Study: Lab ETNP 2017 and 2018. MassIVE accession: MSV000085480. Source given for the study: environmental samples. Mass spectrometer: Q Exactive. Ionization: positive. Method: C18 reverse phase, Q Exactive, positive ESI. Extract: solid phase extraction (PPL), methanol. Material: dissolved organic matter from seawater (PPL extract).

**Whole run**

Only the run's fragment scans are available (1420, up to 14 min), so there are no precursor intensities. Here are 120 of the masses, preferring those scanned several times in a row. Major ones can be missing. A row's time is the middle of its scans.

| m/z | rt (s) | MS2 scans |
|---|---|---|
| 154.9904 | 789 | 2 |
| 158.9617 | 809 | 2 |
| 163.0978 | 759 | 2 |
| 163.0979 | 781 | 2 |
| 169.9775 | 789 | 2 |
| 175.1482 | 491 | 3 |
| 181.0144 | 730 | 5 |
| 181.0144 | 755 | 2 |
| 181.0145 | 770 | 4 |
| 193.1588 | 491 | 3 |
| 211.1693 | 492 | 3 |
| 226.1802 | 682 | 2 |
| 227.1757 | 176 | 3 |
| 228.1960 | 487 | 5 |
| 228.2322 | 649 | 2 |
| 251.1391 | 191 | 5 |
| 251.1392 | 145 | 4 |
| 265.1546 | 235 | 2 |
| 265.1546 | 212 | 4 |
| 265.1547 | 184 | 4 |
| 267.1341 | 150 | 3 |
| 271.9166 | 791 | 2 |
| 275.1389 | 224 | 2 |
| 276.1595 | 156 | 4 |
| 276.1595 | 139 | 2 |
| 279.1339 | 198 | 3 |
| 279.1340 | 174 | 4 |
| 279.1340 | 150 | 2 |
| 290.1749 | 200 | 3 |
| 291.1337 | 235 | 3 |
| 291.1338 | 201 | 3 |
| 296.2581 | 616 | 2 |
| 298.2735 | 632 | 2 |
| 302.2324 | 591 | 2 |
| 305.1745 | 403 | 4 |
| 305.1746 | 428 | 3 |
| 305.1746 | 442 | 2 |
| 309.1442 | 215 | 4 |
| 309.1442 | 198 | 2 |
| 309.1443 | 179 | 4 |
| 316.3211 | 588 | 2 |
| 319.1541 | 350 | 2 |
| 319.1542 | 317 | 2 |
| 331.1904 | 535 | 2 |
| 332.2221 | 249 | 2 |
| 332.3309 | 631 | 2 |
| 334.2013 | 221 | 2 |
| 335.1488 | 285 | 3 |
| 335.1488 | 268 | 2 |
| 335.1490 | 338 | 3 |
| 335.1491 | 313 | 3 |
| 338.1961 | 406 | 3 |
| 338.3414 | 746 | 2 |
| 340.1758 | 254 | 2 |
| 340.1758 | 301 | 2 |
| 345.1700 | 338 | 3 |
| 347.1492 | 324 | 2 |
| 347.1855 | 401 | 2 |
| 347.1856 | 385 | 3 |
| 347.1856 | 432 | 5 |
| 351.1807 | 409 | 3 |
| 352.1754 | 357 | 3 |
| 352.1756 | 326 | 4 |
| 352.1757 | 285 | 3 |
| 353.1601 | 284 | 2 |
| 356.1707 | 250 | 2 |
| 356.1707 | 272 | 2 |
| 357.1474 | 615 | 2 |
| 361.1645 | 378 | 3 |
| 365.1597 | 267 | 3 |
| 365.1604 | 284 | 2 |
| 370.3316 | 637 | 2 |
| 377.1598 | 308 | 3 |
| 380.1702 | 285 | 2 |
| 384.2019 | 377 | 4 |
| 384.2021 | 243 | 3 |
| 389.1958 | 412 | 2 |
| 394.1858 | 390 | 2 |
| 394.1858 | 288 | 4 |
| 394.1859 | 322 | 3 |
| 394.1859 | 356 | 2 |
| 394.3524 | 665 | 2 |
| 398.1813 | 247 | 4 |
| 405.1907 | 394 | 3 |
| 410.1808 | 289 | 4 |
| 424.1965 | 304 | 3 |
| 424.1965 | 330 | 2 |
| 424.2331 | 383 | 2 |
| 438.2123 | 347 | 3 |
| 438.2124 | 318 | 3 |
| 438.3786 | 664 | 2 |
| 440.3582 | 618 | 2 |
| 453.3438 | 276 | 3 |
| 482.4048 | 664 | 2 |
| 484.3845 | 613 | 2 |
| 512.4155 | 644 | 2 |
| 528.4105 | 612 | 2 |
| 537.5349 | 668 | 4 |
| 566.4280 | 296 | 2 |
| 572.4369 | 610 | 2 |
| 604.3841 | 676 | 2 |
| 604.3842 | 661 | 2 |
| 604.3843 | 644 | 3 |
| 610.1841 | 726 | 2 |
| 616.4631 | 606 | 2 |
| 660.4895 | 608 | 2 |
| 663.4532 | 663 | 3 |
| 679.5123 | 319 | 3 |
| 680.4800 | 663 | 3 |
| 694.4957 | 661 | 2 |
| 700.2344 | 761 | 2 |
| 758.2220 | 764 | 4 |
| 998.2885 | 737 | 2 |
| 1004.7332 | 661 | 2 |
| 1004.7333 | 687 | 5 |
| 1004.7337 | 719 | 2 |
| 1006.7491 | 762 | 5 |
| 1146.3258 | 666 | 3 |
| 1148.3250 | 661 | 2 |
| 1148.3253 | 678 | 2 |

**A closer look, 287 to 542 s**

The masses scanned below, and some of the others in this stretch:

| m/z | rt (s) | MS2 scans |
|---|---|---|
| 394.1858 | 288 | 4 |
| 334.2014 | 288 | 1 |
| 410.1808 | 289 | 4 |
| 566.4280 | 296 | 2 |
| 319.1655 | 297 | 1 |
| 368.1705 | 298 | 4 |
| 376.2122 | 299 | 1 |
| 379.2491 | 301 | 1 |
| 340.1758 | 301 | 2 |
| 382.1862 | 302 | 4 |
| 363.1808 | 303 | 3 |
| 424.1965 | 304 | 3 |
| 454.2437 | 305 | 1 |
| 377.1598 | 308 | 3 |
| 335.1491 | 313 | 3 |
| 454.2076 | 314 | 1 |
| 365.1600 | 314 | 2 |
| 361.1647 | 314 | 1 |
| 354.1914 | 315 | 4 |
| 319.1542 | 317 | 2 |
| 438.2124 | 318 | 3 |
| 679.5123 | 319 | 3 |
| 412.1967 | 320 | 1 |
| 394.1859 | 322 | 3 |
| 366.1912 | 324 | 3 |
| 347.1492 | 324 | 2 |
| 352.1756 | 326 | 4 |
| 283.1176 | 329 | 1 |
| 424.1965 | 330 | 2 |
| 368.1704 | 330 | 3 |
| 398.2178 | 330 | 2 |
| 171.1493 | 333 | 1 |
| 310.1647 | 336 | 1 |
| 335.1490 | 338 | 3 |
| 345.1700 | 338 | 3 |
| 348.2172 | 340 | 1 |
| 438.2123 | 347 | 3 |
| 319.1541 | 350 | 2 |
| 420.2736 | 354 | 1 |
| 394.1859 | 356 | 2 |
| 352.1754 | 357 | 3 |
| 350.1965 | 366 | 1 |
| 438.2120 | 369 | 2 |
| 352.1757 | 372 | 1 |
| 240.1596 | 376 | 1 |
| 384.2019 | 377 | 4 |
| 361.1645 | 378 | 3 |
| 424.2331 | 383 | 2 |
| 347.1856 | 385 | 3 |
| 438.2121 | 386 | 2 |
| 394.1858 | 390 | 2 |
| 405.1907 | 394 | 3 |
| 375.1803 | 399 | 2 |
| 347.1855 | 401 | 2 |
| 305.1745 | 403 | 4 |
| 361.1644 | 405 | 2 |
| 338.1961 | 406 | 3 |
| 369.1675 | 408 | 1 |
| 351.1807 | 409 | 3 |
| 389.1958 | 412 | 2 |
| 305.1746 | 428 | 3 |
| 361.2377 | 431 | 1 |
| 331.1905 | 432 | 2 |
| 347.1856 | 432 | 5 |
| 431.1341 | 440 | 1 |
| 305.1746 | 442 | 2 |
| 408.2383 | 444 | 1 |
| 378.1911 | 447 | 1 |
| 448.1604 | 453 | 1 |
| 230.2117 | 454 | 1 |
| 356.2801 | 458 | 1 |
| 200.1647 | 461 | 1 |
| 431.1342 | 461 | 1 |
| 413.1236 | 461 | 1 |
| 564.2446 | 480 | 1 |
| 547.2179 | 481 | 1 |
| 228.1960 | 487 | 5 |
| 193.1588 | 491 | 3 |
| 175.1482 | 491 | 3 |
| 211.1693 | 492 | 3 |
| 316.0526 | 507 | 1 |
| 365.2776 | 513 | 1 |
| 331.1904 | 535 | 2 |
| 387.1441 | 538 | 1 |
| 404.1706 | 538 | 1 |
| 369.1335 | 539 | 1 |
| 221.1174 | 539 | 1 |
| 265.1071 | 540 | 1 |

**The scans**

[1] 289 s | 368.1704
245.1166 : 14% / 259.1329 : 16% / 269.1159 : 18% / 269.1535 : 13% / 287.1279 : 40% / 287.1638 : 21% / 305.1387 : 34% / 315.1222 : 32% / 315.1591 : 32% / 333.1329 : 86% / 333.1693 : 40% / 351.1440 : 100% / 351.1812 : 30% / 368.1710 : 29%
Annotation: Likely formula C18H22O7 ([M+NH4]+, ion C18H26NO7+). Confidence 0.98.
Peaks:
- 368.1710: C18H26NO7+ precursor
- 351.1440: C18H23O7+ loss of NH3
- 333.1329: C18H21O6+ loss of H2O + NH3
- 315.1222: C18H19O5+ loss of 2 H2O + NH3
- 305.1387: C17H21O5+ loss of CH5NO2
- 287.1279: C17H19O4+
- 269.1159: C17H17O3+
- 259.1329: C16H19O3+
- 245.1166: C15H17O3+

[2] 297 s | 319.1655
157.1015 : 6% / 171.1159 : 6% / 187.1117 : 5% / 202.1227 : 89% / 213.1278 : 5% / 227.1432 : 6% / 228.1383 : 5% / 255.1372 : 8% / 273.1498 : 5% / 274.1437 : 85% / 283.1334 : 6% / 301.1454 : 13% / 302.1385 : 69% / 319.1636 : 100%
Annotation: Best ion formula, uncertain: C17H23N2O4+. Confidence 0.80.
Peaks:
- 319.1636: C17H23N2O4+ precursor
- 302.1385: C17H20NO4+ loss of NH3
- 274.1437: C16H20NO3+ loss of CH3NO
- 228.1383: C15H18NO+ loss of C2H5NO3
- 227.1432: C16H19O+ loss of CH4N2O3
- 213.1278: C15H17O+
- 202.1227: C13H16NO+
- 187.1117: C13H15O+
- 171.1159: C13H15+
- 157.1015: C12H13+

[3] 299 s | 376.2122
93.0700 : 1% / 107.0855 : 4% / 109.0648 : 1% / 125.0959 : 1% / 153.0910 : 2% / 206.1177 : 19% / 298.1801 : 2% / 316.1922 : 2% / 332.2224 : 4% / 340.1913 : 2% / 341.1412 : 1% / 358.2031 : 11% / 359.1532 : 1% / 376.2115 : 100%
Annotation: The ion is C21H30NO5+. Confidence 1.00.
Peaks:
- 376.2115: C21H30NO5+ precursor
- 340.1913: C21H26NO3+ loss of 2 H2O
- 332.2224: C20H30NO3+ loss of CO2
- 298.1801: C19H24NO2+ loss of C2H6O3
- 206.1177: C12H16NO2+
- 153.0910: C9H13O2+
- 125.0959: C8H13O+
- 109.0648: C7H9O+
- 107.0855: C8H11+
- 93.0700: C7H9+

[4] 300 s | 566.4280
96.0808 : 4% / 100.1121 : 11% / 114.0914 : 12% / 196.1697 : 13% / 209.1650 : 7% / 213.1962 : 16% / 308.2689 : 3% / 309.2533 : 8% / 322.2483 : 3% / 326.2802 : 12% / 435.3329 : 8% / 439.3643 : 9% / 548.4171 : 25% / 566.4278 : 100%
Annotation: Likely formula C30H55N5O5 ([M+H]+, ion C30H56N5O5+). Confidence 0.95.
Peaks:
- 566.4278: C30H56N5O5+ precursor
- 548.4171: C30H54N5O4+ loss of H2O
- 439.3643: C24H47N4O3+
- 435.3329: C24H43N4O3+
- 326.2802: C18H36N3O2+
- 322.2483: C18H32N3O2+
- 309.2533: C18H33N2O2+
- 308.2689: C18H34N3O+
- 213.1962: C12H25N2O+
- 209.1650: C12H21N2O+
- 196.1697: C12H22NO+
- 114.0914: C6H12NO+
- 100.1121: C6H14N+
- 96.0808: C6H10N+

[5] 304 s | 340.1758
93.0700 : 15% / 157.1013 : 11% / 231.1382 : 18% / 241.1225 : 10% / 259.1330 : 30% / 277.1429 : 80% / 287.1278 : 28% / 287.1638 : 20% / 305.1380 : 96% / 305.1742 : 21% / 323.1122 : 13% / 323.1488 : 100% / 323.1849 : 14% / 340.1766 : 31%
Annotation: Likely formula C17H22O6 ([M+NH4]+, ion C17H26NO6+). Confidence 0.98.
Peaks:
- 340.1766: C17H26NO6+ precursor
- 323.1488: C17H23O6+ loss of NH3
- 305.1380: C17H21O5+ loss of H2O + NH3
- 287.1278: C17H19O4+ loss of 2 H2O + NH3
- 277.1429: C16H21O4+ loss of CH5NO2
- 259.1330: C16H19O3+
- 241.1225: C16H17O2+
- 231.1382: C15H19O2+
- 157.1013: C12H13+
- 93.0700: C7H9+

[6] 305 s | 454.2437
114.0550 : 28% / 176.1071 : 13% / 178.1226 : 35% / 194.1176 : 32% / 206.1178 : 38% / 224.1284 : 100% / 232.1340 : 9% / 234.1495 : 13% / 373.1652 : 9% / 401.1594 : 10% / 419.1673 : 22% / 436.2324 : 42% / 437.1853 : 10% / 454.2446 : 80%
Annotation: The ion is C23H36NO8+. Confidence 0.93.
Peaks:
- 454.2446: C23H36NO8+ precursor
- 436.2324: C23H34NO7+ loss of H2O
- 373.1652: C21H25O6+
- 234.1495: C14H20NO2+
- 232.1340: C14H18NO2+
- 224.1284: C12H18NO3+
- 206.1178: C12H16NO2+
- 194.1176: C11H16NO2+
- 178.1226: C11H16NO+
- 176.1071: C11H14NO+
- 114.0550: C5H8NO2+

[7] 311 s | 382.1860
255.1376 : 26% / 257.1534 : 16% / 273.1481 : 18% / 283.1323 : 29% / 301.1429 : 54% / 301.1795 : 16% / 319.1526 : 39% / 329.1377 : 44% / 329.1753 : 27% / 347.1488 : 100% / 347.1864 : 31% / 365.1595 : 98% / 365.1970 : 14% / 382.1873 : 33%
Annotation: The ion is C19H28NO7+. Confidence 1.00.
Peaks:
- 382.1873: C19H28NO7+ precursor
- 365.1595: C19H25O7+ loss of NH3
- 347.1488: C19H23O6+ loss of H2O + NH3
- 329.1377: C19H21O5+ loss of 2 H2O + NH3
- 319.1526: C18H23O5+ loss of CH5NO2
- 301.1429: C18H21O4+
- 283.1323: C18H19O3+
- 273.1481: C17H21O3+
- 257.1534: C17H21O2+
- 255.1376: C17H19O2+

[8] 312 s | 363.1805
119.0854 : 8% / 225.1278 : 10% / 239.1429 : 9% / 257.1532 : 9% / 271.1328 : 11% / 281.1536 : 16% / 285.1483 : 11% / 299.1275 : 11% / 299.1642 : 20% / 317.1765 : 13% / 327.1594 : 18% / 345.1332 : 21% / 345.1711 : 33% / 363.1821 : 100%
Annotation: The ion is C20H27O6+. Confidence 1.00.
Peaks:
- 363.1821: C20H27O6+ precursor
- 345.1711: C20H25O5+ loss of H2O
- 327.1594: C20H23O4+ loss of 2 H2O
- 299.1642: C19H23O3+ loss of CH2O2 + H2O
- 299.1275: C18H19O4+
- 285.1483: C18H21O3+ loss of C2H6O3
- 281.1536: C19H21O2+
- 271.1328: C17H19O3+ loss of C3H8O3
- 257.1532: C17H21O2+
- 239.1429: C17H19O+
- 225.1278: C16H17O+
- 119.0854: C9H11+

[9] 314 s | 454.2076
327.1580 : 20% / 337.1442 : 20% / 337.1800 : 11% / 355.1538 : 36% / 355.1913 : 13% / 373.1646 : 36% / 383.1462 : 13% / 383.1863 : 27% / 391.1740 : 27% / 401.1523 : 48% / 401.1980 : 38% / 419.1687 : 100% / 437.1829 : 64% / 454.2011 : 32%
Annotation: Likely formula C22H28O9 ([M+NH4]+, ion C22H32NO9+). Confidence 0.95.
Peaks:
- 419.1687: C22H27O8+ loss of H2O + NH3
- 391.1740: C21H27O7+ loss of CH5NO2
- 373.1646: C21H25O6+
- 355.1538: C21H23O5+
- 337.1442: C21H21O4+
- 327.1580: C20H23O4+

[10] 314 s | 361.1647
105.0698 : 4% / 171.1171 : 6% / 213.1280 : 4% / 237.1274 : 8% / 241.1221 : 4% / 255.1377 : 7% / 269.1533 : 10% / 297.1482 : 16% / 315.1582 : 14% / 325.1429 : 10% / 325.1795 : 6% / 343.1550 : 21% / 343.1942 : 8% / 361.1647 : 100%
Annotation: The ion is C20H25O6+. Confidence 1.00.
Peaks:
- 361.1647: C20H25O6+ precursor
- 343.1550: C20H23O5+ loss of H2O
- 325.1429: C20H21O4+ loss of 2 H2O
- 315.1582: C19H23O4+ loss of CH2O2
- 297.1482: C19H21O3+ loss of CH2O2 + H2O
- 269.1533: C18H21O2+ loss of C2H4O4
- 255.1377: C17H19O2+
- 241.1221: C16H17O2+
- 237.1274: C17H17O+
- 213.1280: C15H17O+
- 171.1171: C13H15+
- 105.0698: C8H9+

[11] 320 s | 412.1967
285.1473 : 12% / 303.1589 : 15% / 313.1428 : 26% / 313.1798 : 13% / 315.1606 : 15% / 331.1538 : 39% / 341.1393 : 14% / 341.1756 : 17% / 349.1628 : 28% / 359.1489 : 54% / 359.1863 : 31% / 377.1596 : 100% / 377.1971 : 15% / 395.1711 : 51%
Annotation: Likely formula C20H26O8 ([M+NH4]+, ion C20H30NO8+). Confidence 0.97.
Peaks:
- 395.1711: C20H27O8+ loss of NH3
- 377.1596: C20H25O7+ loss of H2O + NH3
- 359.1489: C20H23O6+ loss of 2 H2O + NH3
- 341.1393: C20H21O5+
- 331.1538: C19H23O5+
- 313.1428: C19H21O4+
- 303.1589: C18H23O4+
- 285.1473: C18H21O3+

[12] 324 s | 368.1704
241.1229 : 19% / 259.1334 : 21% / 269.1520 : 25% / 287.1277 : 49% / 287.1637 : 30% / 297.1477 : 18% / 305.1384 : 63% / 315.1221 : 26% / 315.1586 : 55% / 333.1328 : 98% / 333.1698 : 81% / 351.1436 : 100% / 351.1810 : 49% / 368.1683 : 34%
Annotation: Likely formula C18H22O7 ([M+NH4]+, ion C18H26NO7+). Confidence 0.97.
Peaks:
- 368.1683: C18H26NO7+ precursor
- 351.1436: C18H23O7+ loss of NH3
- 333.1328: C18H21O6+ loss of H2O + NH3
- 315.1221: C18H19O5+ loss of 2 H2O + NH3
- 305.1384: C17H21O5+ loss of CH5NO2
- 287.1277: C17H19O4+
- 259.1334: C16H19O3+
- 241.1229: C16H17O2+

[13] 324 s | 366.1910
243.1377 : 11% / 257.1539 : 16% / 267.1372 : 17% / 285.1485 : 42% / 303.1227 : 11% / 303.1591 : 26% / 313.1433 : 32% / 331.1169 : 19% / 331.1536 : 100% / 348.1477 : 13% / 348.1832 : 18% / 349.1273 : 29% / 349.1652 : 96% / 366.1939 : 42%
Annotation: The ion is C19H28NO6+. Confidence 1.00.
Peaks:
- 366.1939: C19H28NO6+ precursor
- 349.1652: C19H25O6+ loss of NH3
- 331.1536: C19H23O5+ loss of H2O + NH3
- 313.1433: C19H21O4+ loss of 2 H2O + NH3
- 303.1591: C18H23O4+ loss of CH5NO2
- 303.1227: C17H19O5+
- 285.1485: C18H21O3+
- 267.1372: C18H19O2+
- 257.1539: C17H21O2+
- 243.1377: C16H19O2+

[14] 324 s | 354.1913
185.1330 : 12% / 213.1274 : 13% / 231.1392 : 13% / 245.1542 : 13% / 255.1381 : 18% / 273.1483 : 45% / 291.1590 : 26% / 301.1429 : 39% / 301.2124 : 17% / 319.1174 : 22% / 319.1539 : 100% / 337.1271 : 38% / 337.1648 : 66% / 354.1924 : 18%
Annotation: Likely formula C18H24O6 ([M+NH4]+, ion C18H28NO6+). Confidence 0.98.
Peaks:
- 354.1924: C18H28NO6+ precursor
- 337.1648: C18H25O6+ loss of NH3
- 319.1539: C18H23O5+ loss of H2O + NH3
- 301.1429: C18H21O4+ loss of 2 H2O + NH3
- 291.1590: C17H23O4+ loss of CH5NO2
- 273.1483: C17H21O3+
- 255.1381: C17H19O2+
- 245.1542: C16H21O2+
- 213.1274: C15H17O+
- 185.1330: C14H17+

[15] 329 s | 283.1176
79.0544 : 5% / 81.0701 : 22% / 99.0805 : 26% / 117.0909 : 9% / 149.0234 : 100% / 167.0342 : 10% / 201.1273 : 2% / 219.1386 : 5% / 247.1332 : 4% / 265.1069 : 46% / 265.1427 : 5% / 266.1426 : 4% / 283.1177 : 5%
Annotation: Likely formula C14H18O6 ([M+H]+, ion C14H19O6+). Confidence 0.99.
Peaks:
- 283.1177: C14H19O6+ precursor
- 265.1069: C14H17O5+ loss of H2O
- 167.0342: C8H7O4+
- 149.0234: C8H5O3+
- 117.0909: C6H13O2+
- 99.0805: C6H11O+
- 81.0701: C6H9+
- 79.0544: C6H7+
Chance of each structure for C14H18O6 [M+H]+:
- 4-[2,2-bis(hydroxymethyl)butoxycarbonyl]benzoic acid, CCC(CO)(CO)COC(=O)c1ccc(C(=O)O)cc1: 0.30
- 2-[2,2-bis(hydroxymethyl)butoxycarbonyl]benzoic acid, CCC(CO)(CO)COC(=O)c1ccccc1C(=O)O: 0.03
- something else: 0.67

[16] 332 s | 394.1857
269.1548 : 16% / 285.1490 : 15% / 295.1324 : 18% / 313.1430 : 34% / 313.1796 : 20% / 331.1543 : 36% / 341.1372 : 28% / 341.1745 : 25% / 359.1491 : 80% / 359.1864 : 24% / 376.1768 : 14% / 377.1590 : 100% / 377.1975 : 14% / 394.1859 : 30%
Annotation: The ion is C20H28NO7+. Confidence 1.00.
Peaks:
- 394.1859: C20H28NO7+ precursor
- 377.1590: C20H25O7+ loss of NH3
- 376.1768: C20H26NO6+ loss of H2O
- 359.1491: C20H23O6+ loss of H2O + NH3
- 341.1372: C20H21O5+ loss of 2 H2O + NH3
- 331.1543: C19H23O5+ loss of CH5NO2
- 313.1430: C19H21O4+
- 295.1324: C19H19O3+
- 285.1490: C18H21O3+
- 269.1548: C18H21O2+

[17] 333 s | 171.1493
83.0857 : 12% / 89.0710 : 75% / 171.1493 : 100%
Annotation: Likely formula C9H18N2O ([M+H]+, ion C9H19N2O+). Confidence 0.93.
Peaks:
- 171.1493: C9H19N2O+ precursor
- 89.0710: C3H9N2O+ loss of C6H10
- 83.0857: C6H11+ loss of C3H8N2O
Chance of each structure for C9H18N2O [M+H]+:
- 2-amino-N-cyclohexylpropanamide, CC(N)C(=O)NC1CCCCC1: 0.08
- 2-(methylamino)-N-(1-methylcyclopentyl)acetamide, CNCC(=O)NC1(C)CCCC1: 0.04
- 1-Cyclohexyl-3-ethylurea, CCNC(=O)NC1CCCCC1: 0.04
- something else: 0.84

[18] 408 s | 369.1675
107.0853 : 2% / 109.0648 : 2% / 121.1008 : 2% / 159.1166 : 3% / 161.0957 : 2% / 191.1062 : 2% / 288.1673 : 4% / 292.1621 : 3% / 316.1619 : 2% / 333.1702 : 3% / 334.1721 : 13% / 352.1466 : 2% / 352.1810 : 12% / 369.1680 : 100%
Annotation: The ion is C20H26NaO5+. This ion alone may not settle the call.

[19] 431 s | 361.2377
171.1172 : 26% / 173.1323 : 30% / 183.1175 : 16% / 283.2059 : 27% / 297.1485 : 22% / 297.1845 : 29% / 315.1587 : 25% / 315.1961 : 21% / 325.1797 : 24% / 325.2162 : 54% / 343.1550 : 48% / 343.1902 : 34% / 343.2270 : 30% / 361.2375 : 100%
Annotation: The ion is C22H33O4+. Confidence 0.98.
Peaks:
- 361.2375: C22H33O4+ precursor
- 343.2270: C22H31O3+ loss of H2O
- 325.2162: C22H29O2+ loss of 2 H2O
- 315.1961: C20H27O3+ loss of C2H6O
- 297.1845: C20H25O2+
- 283.2059: C20H27O+ loss of C2H6O3
- 183.1175: C14H15+
- 173.1323: C13H17+
- 171.1172: C13H15+

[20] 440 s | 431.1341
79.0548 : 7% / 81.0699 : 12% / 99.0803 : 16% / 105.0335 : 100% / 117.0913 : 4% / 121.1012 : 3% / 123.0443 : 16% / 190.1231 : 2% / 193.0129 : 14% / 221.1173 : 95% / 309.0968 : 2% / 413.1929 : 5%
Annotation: Likely formula C22H22O9 ([M+H]+, ion C22H23O9+). Confidence 0.94.
Peaks:
- 221.1173: C13H17O3+
- 193.0129: C9H5O5+
- 123.0443: C7H7O2+
- 117.0913: C6H13O2+
- 105.0335: C7H5O+
- 99.0803: C6H11O+
- 81.0699: C6H9+
- 79.0548: C6H7+

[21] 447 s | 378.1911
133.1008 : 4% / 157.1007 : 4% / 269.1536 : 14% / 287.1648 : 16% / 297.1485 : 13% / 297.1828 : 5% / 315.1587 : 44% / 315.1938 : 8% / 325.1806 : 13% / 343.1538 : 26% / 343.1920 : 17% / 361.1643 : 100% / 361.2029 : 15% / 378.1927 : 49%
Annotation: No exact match. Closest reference: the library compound, CC1=CC(=O)CC2C1CCC(C)C21COC(c2ccoc2)C1=O ([M+NH4]+ 332.1856), shifted by +46.0055 (+CH2O2). 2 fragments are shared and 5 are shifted. Likely C20H24O6, observed as [M+NH4]+. The link is tentative.
Peaks:
- 378.1927: C20H28NO6+ precursor
- 361.1643: C20H25O6+ loss of NH3
- 343.1538: C20H23O5+ loss of H2O + NH3
- 315.1587: C19H23O4+ loss of CH5NO2
- 297.1485: C19H21O3+
- 287.1648: C18H23O3+ loss of C2H5NO3
- 269.1536: C18H21O2+

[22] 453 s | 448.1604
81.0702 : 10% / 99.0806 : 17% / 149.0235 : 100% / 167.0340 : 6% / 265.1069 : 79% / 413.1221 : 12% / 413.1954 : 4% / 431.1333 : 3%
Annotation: Best ion formula, uncertain: C22H26NO9+. Confidence 0.70.
Peaks:
- 413.1221: C22H21O8+ loss of H2O + NH3
- 265.1069: C14H17O5+
- 167.0340: C8H7O4+
- 149.0235: C8H5O3+
- 99.0806: C6H11O+
- 81.0702: C6H9+

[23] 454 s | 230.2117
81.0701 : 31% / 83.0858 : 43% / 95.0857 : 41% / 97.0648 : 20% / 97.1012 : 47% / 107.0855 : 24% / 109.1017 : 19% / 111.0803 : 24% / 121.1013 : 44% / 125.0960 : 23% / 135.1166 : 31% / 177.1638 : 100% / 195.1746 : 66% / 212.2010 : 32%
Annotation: The ion is C13H28NO2+. Confidence 0.99.
Peaks:
- 212.2010: C13H26NO+ loss of H2O
- 195.1746: C13H23O+ loss of H2O + NH3
- 177.1638: C13H21+ loss of 2 H2O + NH3
- 135.1166: C10H15+
- 125.0960: C8H13O+
- 121.1013: C9H13+
- 111.0803: C7H11O+
- 109.1017: C8H13+
- 107.0855: C8H11+
- 97.1012: C7H13+
- 97.0648: C6H9O+
- 95.0857: C7H11+
- 83.0858: C6H11+
- 81.0701: C6H9+

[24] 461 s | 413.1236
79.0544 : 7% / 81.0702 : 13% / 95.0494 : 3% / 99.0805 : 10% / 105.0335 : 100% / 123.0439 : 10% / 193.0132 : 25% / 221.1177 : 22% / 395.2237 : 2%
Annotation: The ion is C22H21O8+. This ion alone may not settle the call. Confidence 0.96.
Peaks:
- 193.0132: C9H5O5+
- 123.0439: C7H7O2+
- 105.0335: C7H5O+
- 99.0805: C6H11O+
- 81.0702: C6H9+
- 79.0544: C6H7+

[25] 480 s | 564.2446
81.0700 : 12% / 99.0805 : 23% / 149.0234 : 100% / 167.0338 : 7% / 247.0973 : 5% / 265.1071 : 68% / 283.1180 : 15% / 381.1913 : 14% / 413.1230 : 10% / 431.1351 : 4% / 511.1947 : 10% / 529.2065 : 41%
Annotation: Best ion formula, uncertain: C28H38NO11+. This ion alone may not settle the call. Confidence 0.85.
Peaks:
- 529.2065: C28H33O10+ loss of H2O + NH3
- 511.1947: C28H31O9+ loss of 2 H2O + NH3
- 431.1351: C22H23O9+
- 381.1913: C20H29O7+
- 283.1180: C14H19O6+
- 265.1071: C14H17O5+
- 247.0973: C14H15O4+
- 167.0338: C8H7O4+
- 149.0234: C8H5O3+
- 99.0805: C6H11O+
- 81.0700: C6H9+

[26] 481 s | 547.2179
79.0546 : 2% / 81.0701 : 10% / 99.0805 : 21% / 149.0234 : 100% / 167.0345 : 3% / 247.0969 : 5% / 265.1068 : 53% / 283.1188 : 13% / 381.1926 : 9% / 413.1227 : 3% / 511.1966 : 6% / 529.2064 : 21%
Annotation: The ion is C28H35O11+. Confidence 0.96.
Peaks:
- 529.2064: C28H33O10+ loss of H2O
- 511.1966: C28H31O9+ loss of 2 H2O
- 283.1188: C14H19O6+
- 265.1068: C14H17O5+
- 247.0969: C14H15O4+
- 149.0234: C8H5O3+
- 99.0805: C6H11O+
- 81.0701: C6H9+

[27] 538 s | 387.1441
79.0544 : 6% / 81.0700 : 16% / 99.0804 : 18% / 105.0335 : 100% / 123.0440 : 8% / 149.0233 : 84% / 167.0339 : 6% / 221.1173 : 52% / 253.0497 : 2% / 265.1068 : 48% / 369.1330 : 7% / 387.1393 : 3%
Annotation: The ion is C21H23O7+. Confidence 0.94. Likely class: Benzene and substituted derivatives.
Peaks:
- 387.1393: C21H23O7+ precursor
- 369.1330: C21H21O6+ loss of H2O
- 265.1068: C14H17O5+
- 221.1173: C13H17O3+
- 167.0339: C8H7O4+
- 149.0233: C8H5O3+
- 123.0440: C7H7O2+
- 105.0335: C7H5O+
- 99.0804: C6H11O+
- 81.0700: C6H9+
- 79.0544: C6H7+

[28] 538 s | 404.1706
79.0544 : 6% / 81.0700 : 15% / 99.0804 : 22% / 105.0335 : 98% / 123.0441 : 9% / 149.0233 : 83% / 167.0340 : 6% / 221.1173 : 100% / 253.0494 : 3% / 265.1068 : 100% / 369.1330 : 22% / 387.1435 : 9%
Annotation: Likely formula C21H22O7 ([M+NH4]+, ion C21H26NO7+). Confidence 0.99.
Peaks:
- 387.1435: C21H23O7+ loss of NH3
- 369.1330: C21H21O6+ loss of H2O + NH3
- 265.1068: C14H17O5+
- 221.1173: C13H17O3+
- 167.0340: C8H7O4+
- 149.0233: C8H5O3+
- 123.0441: C7H7O2+
- 105.0335: C7H5O+
- 99.0804: C6H11O+
- 81.0700: C6H9+
- 79.0544: C6H7+
Chance of each structure for C21H22O7 [M+NH4]+:
- CCC(CO)(COC(=O)c1ccccc1)COC(=O)c1ccc(C(=O)O)cc1 (in silico): 0.11
- something else: 0.89

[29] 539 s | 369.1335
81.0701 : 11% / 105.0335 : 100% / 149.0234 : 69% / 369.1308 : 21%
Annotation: Appears at about the same time as scan 28, and together they fit one molecule, C21H22O7, as [M+NH4]+ there and [M+H-H2O]+ here. That would make the ion C21H21O6+.
Peaks:
- 369.1308: C21H21O6+ precursor
- 149.0234: C8H5O3+
- 105.0335: C7H5O+
- 81.0701: C6H9+

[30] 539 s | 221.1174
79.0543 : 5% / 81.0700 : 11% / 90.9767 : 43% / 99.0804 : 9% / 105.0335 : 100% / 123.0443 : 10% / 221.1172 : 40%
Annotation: Likely formula C13H16O3 ([M+H]+, ion C13H17O3+). Confidence 0.73. Likely class: Benzene and substituted derivatives.
Peaks:
- 221.1172: C13H17O3+ precursor
- 123.0443: C7H7O2+ loss of C6H10O
- 105.0335: C7H5O+
- 99.0804: C6H11O+
- 81.0700: C6H9+
- 79.0543: C6H7+

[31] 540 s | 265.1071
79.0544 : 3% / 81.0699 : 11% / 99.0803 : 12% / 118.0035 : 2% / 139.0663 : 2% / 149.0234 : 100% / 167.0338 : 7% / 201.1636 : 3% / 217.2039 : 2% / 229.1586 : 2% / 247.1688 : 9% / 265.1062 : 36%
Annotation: Likely formula C14H16O5 ([M+H]+, ion C14H17O5+). Confidence 0.85.
Peaks:
- 265.1062: C14H17O5+ precursor
- 167.0338: C8H7O4+ loss of C6H10O
- 149.0234: C8H5O3+
- 99.0803: C6H11O+
- 81.0699: C6H9+

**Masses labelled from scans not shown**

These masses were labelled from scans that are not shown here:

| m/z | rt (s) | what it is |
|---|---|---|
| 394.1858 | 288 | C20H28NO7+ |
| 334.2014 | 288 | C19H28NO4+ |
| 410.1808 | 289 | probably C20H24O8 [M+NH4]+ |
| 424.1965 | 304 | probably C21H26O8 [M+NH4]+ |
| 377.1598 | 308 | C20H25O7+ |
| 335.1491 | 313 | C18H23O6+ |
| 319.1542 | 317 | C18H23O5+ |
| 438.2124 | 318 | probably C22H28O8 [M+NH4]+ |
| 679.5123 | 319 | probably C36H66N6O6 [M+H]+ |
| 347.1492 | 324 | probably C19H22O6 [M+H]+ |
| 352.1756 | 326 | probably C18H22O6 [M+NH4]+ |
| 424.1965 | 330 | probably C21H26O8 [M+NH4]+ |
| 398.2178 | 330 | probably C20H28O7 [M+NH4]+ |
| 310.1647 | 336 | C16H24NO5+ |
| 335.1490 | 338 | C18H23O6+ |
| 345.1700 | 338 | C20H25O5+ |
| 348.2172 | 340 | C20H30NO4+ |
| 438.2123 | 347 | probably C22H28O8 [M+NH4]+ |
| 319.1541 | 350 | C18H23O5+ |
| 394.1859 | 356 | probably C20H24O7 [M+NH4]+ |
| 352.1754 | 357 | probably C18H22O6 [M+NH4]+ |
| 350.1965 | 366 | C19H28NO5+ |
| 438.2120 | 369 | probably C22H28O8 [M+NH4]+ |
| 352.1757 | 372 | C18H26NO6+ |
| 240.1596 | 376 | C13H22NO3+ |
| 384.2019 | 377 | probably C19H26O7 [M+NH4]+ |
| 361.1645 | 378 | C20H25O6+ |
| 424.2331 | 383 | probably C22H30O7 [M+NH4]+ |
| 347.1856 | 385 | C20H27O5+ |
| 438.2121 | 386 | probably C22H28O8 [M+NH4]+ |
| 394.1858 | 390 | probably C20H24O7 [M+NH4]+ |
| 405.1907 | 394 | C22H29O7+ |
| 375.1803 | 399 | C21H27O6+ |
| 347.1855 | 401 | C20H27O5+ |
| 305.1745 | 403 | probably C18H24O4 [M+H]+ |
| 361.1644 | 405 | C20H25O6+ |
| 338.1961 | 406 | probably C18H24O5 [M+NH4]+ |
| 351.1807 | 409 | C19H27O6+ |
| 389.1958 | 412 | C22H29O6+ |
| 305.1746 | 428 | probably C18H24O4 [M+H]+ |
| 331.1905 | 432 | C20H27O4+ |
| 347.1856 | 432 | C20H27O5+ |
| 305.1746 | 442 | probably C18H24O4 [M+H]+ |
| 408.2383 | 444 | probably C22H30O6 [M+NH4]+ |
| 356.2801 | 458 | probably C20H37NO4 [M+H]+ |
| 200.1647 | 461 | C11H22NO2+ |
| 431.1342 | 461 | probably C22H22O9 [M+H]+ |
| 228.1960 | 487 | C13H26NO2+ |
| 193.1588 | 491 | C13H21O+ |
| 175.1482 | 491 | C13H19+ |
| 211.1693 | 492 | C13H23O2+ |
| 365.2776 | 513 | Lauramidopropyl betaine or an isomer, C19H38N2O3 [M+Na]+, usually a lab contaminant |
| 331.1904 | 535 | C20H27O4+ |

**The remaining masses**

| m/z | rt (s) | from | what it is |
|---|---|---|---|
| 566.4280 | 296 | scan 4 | probably C30H55N5O5 [M+H]+ |
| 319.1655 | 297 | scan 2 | tentatively C17H23N2O4+ |
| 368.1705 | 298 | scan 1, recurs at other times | probably C18H22O7 [M+NH4]+ (perhaps background, or a peak's tail) |
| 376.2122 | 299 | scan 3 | C21H30NO5+ |
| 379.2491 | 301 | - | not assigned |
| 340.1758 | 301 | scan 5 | probably C17H22O6 [M+NH4]+ |
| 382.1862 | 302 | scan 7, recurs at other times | C19H28NO7+ (perhaps background, or a peak's tail) |
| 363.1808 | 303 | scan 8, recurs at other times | C20H27O6+ (perhaps background, or a peak's tail) |
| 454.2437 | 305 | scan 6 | C23H36NO8+ |
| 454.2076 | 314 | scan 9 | probably C22H28O9 [M+NH4]+ |
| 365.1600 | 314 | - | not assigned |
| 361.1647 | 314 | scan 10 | C20H25O6+ |
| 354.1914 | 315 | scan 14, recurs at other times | probably C18H24O6 [M+NH4]+ (perhaps background, or a peak's tail) |
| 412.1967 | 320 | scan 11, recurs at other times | probably C20H26O8 [M+NH4]+ (perhaps background, or a peak's tail) |
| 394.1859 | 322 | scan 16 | C20H28NO7+ |
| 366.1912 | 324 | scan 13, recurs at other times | C19H28NO6+ (perhaps background, or a peak's tail) |
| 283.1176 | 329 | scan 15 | probably C14H18O6 [M+H]+ |
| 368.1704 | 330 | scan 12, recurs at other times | probably C18H22O7 [M+NH4]+ (perhaps background, or a peak's tail) |
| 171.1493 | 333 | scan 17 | probably C9H18N2O [M+H]+ |
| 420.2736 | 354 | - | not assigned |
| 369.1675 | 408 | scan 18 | probably C20H26NaO5+ |
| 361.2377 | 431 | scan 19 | C22H33O4+ |
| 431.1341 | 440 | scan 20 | probably C22H22O9 [M+H]+ |
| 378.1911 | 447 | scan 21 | probably C20H24O6 [M+NH4]+ |
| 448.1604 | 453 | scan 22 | tentatively C22H26NO9+ |
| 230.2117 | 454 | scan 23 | C13H28NO2+ |
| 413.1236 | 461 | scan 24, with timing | probably [M+H-H2O]+ of the molecule that gives 431.1342 (C22H22O9) |
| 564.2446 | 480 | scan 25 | tentatively C28H38NO11+ |
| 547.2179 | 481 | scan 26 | C28H35O11+ |
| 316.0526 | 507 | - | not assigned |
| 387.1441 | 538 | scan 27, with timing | probably [M+H]+ of the molecule that gives 404.1706 (C21H22O7) |
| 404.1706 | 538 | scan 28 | probably C21H22O7 [M+NH4]+ |
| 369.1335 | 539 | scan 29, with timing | probably [M+H-H2O]+ of the molecule that gives 404.1706 (C21H22O7) |
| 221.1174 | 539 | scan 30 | probably C13H16O3 [M+H]+ |
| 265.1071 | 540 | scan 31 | probably C14H16O5 [M+H]+ |

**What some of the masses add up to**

- At 461 s, 2 masses probably come from one molecule, C22H22O9: 431.1342 [M+H]+ and 413.1236 [M+H-H2O]+.
- At 538 s, 3 masses probably come from one molecule, C21H22O7: 404.1706 [M+NH4]+, 387.1441 [M+H]+ and 369.1335 [M+H-H2O]+.